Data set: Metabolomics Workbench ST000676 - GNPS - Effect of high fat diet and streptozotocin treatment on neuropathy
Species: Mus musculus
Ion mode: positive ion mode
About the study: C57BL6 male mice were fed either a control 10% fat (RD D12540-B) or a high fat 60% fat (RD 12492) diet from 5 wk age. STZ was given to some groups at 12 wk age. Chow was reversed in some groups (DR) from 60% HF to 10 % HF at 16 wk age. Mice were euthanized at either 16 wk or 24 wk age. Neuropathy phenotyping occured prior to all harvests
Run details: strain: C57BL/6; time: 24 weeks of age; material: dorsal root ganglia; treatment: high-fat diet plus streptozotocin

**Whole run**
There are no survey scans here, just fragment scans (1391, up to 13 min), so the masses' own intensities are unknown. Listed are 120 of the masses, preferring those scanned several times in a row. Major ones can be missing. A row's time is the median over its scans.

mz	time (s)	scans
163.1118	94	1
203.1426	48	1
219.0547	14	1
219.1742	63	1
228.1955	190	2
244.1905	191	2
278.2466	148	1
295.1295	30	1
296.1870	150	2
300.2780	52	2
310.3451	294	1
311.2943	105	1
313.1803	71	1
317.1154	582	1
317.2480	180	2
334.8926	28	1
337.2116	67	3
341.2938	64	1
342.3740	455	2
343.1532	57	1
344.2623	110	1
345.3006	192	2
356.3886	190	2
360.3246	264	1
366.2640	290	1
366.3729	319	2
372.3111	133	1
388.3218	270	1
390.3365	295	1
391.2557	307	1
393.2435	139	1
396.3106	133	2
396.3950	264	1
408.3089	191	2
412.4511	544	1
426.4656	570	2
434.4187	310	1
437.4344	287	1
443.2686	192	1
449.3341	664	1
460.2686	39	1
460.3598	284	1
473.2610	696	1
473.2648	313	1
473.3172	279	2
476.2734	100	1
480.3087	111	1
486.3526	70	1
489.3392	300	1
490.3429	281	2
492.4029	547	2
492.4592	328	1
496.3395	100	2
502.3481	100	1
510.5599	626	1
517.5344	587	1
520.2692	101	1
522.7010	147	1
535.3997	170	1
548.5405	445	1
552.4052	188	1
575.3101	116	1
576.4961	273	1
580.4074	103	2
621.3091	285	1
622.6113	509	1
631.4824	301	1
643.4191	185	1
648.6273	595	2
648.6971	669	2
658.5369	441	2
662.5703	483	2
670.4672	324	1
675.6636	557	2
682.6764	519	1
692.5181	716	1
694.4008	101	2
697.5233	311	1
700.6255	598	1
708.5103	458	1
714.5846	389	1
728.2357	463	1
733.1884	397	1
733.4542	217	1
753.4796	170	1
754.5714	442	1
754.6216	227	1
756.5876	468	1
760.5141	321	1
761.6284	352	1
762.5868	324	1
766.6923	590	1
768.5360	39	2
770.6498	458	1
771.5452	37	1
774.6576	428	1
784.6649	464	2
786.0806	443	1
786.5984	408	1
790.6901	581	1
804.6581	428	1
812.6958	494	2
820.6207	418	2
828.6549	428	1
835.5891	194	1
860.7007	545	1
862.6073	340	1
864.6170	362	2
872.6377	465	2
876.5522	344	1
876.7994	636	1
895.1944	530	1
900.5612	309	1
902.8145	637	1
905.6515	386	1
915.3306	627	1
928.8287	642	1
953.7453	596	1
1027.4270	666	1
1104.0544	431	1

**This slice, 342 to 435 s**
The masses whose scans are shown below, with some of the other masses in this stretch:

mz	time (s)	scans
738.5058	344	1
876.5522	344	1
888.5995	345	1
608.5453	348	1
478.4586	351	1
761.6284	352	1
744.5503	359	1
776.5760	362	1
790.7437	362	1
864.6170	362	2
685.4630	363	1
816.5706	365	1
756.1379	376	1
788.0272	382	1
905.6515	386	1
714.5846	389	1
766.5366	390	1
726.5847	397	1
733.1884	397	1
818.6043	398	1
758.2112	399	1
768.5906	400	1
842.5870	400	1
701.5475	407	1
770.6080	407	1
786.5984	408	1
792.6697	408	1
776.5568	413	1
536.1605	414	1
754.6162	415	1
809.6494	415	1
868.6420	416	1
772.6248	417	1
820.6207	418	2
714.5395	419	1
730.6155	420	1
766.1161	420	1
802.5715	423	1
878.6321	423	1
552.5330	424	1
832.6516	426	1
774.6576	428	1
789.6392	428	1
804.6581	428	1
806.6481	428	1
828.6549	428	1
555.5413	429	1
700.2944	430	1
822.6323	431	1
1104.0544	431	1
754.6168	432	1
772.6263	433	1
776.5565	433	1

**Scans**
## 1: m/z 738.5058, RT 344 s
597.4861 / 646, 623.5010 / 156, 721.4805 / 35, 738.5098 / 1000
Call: Fragments are those of a phosphatidylethanolamine. Mass fits PE 36:5, C41H72NO8P, as [M+H]+. Sum composition; the individual chains are not resolved.
Peak assignments:
  738.5098 C41H73NO8P+ precursor
  721.4805 C41H70O8P+ loss of NH3
  623.5010 C37H70NO4P+•

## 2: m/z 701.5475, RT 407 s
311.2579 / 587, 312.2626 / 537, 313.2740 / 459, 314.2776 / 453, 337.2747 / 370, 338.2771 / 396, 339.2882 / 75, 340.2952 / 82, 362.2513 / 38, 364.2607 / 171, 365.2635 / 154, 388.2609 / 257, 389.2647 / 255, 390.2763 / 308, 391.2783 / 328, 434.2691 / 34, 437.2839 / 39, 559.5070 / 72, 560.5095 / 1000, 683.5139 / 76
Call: Best ion formula, uncertain: C40H78O7P+. This ion alone may not settle the call.
Peak assignments:
  559.5070 C37H67O3+
  364.2607 C22H36O4+•
  339.2882 C21H39O3+
  337.2747 C21H37O3+
  313.2740 C19H37O3+
  311.2579 C19H35O3+

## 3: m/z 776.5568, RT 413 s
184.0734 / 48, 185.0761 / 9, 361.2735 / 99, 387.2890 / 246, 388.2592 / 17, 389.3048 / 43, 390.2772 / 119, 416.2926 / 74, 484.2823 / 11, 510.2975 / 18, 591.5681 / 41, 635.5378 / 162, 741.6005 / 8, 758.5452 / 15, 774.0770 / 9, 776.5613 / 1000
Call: The ion is C45H79NO7P+. Class: Glycerophospholipids.
Peak assignments:
  776.5613 C45H79NO7P+ precursor
  758.5452 C45H77NO6P+ loss of H2O
  591.5681 C39H75O3+ loss of C6H4NO4P
  510.2975 C27H45NO6P+
  484.2823 C25H43NO6P+
  389.3048 C25H41O3+
  388.2592 C20H39NO4P+
  387.2890 C25H39O3+
  361.2735 C23H37O3+
  184.0734 C5H15NO4P+

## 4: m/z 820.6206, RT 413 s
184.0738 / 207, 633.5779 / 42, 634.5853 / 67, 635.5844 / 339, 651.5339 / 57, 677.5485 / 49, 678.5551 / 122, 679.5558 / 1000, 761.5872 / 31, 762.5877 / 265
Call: Likely the lipid PC O-40:6 (C48H86NO7P, [M+H]+). A better scan would help confirm this.
Peak assignments:
  762.5877 C46H83O6P+•
  184.0738 C5H15NO4P+

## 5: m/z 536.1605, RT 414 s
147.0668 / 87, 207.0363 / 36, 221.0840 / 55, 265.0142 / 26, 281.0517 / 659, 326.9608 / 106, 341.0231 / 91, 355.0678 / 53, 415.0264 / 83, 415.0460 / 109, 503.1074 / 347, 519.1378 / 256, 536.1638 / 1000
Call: Reads as siloxane background ion.

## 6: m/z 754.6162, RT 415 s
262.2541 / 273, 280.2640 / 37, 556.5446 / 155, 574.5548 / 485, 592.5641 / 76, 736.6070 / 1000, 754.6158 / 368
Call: Tentatively the lipid HexCer 38:2;O2 (C44H83NO8, [M+H]+).
Peak assignments:
  754.6158 C44H84NO8+ precursor
  736.6070 C44H82NO7+ loss of H2O
  592.5641 C38H74NO3+ loss of C6H10O5
  574.5548 C38H72NO2+ loss of C6H12O6
  556.5446 C38H70NO+ loss of C6H14O7
  262.2541 C18H32N+

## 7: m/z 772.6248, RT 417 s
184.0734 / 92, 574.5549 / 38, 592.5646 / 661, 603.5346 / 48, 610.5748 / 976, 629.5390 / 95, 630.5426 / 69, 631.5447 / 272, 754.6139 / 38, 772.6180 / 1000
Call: Precursor loses C6H10O5 to 610.5748, C6H12O6 to 592.5646. No confident formula. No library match.

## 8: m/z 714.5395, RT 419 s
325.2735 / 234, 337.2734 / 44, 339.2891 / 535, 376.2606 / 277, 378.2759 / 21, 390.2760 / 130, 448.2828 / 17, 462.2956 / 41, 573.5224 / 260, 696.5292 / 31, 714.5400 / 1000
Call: Best ion formula, uncertain: C40H77NO7P+.
Peak assignments:
  714.5400 C40H77NO7P+ precursor
  696.5292 C40H75NO6P+ loss of H2O
  573.5224 C38H69O3+ loss of C2H8NO4P
  462.2956 C23H45NO6P+
  390.2760 C20H41NO4P+
  376.2606 C19H39NO4P+
  339.2891 C21H39O3+
  337.2734 C21H37O3+
  325.2735 C20H37O3+

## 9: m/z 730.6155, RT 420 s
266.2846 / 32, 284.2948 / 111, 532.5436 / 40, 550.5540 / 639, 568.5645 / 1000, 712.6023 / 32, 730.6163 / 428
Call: Likely the lipid HexCer 36:0;O2 (C42H83NO8, [M+H]+).
Peak assignments:
  730.6163 C42H84NO8+ precursor
  568.5645 C36H74NO3+ loss of C6H10O5
  550.5540 C36H72NO2+ loss of C6H12O6
  532.5436 C36H70NO+ loss of C6H14O7
  284.2948 C18H38NO+

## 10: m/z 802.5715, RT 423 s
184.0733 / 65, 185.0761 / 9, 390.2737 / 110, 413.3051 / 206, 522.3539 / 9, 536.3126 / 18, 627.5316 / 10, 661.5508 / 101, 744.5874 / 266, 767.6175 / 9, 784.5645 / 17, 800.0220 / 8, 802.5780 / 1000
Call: The ion is C47H81NO7P+.

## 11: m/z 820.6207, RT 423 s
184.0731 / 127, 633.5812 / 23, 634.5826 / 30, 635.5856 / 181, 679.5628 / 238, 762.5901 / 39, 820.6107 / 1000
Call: [M+H]+ of PC O-40:6, C48H86NO7P (rule-based lipid annotation). Only the total of carbons and double bonds is known.
Peak assignments:
  762.5901 C46H83O6P+•
  633.5812 C41H77O4+ loss of C7H10NO3P
  184.0731 C5H15NO4P+

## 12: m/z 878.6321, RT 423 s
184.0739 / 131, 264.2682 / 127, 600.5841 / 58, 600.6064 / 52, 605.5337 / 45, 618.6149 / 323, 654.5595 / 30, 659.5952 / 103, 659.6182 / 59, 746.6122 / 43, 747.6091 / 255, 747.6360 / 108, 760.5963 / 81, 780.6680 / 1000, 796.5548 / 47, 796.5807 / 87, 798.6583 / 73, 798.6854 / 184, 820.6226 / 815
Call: Likely formula C47H91NO11S ([M+H]+, ion C47H92NO11S+). Class: Sphingolipids. A better scan would help confirm this.
Peak assignments:
  798.6854 C47H92NO8+ loss of SO3
  796.5807 C45H82NO8S+
  780.6680 C47H90NO7+ loss of H2O4S
  747.6360 C43H87O9+ loss of C4H5NO2S
  747.6091 C46H83O7+
  659.5952 C43H79O4+
  600.6064 C41H78NO+
  264.2682 C18H34N+

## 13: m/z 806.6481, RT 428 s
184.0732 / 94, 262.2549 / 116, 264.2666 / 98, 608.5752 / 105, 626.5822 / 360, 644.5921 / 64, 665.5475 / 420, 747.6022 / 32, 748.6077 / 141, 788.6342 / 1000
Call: The ion is C48H88NO8+.

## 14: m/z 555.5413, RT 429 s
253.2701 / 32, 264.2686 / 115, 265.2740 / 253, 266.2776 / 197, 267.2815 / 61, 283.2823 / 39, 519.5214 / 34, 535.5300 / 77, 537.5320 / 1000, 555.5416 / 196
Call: Precursor loses H2O to 537.5320. Formula candidates: C34H71N2O3+ 0.70. Top candidate: [M+H]+ of C34H70N2O3. Assuming C34H71N2O3+: fragment formulas: 537.5320 C34H69N2O2+, 264.2686 C18H34N+. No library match.

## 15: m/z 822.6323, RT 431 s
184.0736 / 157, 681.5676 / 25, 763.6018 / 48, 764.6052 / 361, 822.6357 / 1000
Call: Likely the lipid PC O-40:5 (C48H88NO7P, [M+H]+).
Peak assignments:
  822.6357 C48H89NO7P+ precursor
  764.6052 C46H85O6P+•
  763.6018 C46H84O6P+ loss of C2H5NO
  184.0736 C5H15NO4P+

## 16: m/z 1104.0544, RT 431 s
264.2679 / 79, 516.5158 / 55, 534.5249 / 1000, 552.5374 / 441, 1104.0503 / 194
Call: Best ion formula, uncertain: C70H139N2O6+. A better scan would help confirm this. Much of the strong signal is not assigned to this ion.

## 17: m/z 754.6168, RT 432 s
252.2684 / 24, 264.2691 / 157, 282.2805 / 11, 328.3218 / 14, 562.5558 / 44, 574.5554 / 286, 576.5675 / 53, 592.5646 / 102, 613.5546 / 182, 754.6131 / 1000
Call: Level 3: HexCer 18:1;O2/20:1 | C44H83NO8 | [M+H]+. Double-bond positions are not determined.
Peak assignments:
  754.6131 C44H84NO8+ precursor
  613.5546 C41H73O3+
  592.5646 C38H74NO3+ loss of C6H10O5
  576.5675 C42H72+•
  574.5554 C38H72NO2+ loss of C6H12O6
  562.5558 C37H72NO2+ loss of C7H12O6
  328.3218 C20H42NO2+
  264.2691 C18H34N+
  252.2684 C17H34N+

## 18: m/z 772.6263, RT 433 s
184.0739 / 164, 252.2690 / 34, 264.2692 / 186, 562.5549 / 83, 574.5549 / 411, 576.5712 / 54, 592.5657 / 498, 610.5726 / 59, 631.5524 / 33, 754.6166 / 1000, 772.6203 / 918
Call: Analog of HexCer 35:1;O2; mass difference +58.0419, +C3H6O. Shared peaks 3, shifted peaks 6. Ion C44H86NO9+, neutral C44H85NO9. Treat the relationship as a lead only.
Peak assignments:
  754.6166 C44H84NO8+ loss of H2O
  592.5657 C38H74NO3+ loss of C6H12O6
  576.5712 C38H74NO2+ loss of C6H12O7
  574.5549 C38H72NO2+ loss of C6H14O7
  562.5549 C37H72NO2+
  264.2692 C18H34N+
  252.2690 C17H34N+

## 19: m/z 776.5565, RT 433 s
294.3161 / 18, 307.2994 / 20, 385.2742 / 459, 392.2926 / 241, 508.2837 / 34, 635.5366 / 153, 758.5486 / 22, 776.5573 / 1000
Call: Tentatively the lipid PE O-40:7 (C45H78NO7P, [M+H]+).
Peak assignments:
  776.5573 C45H79NO7P+ precursor
  758.5486 C45H77NO6P+ loss of H2O
  508.2837 C27H43NO6P+
  307.2994 C21H39O+
  294.3161 C20H40N+

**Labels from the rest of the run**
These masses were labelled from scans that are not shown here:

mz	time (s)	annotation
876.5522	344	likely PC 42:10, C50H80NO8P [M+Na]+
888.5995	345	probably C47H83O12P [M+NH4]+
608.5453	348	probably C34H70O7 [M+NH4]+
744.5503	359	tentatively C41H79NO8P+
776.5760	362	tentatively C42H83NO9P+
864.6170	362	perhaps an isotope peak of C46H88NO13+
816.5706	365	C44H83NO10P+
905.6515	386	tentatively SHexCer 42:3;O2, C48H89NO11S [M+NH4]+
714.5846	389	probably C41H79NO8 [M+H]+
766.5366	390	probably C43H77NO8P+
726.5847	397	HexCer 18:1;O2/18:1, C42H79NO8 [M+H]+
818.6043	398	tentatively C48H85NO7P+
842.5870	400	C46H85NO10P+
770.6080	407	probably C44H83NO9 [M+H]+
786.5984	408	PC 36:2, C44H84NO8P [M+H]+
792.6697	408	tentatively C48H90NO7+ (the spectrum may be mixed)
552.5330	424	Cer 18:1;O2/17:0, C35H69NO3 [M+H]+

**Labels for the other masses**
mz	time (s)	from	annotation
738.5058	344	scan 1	PE 36:5, C41H72NO8P [M+H]+
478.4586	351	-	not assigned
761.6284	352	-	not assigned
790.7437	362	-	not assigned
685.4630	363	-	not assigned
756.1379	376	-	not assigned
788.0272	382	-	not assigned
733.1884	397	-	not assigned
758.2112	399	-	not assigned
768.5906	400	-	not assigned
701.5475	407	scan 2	tentatively C40H78O7P+
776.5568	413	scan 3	C45H79NO7P+
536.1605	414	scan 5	probably a siloxane background ion
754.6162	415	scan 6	tentatively HexCer 38:2;O2, C44H83NO8 [M+H]+
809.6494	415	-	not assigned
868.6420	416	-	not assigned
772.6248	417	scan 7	not assigned
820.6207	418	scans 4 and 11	likely PC O-40:6, C48H86NO7P [M+H]+
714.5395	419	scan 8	tentatively C40H77NO7P+
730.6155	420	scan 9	likely HexCer 36:0;O2, C42H83NO8 [M+H]+
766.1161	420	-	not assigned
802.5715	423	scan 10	probably C47H81NO7P+
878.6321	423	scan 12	probably C47H91NO11S [M+H]+
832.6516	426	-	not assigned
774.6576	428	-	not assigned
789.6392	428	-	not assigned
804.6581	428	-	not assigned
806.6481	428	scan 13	probably C48H88NO8+
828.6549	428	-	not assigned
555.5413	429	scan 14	not assigned
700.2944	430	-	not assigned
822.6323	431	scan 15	likely PC O-40:5, C48H88NO7P [M+H]+
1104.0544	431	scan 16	tentatively C70H139N2O6+ (the spectrum may be mixed)
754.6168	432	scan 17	HexCer 18:1;O2/20:1, C44H83NO8 [M+H]+
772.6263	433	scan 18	C44H86NO9+
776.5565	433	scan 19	tentatively PE O-40:7, C45H78NO7P [M+H]+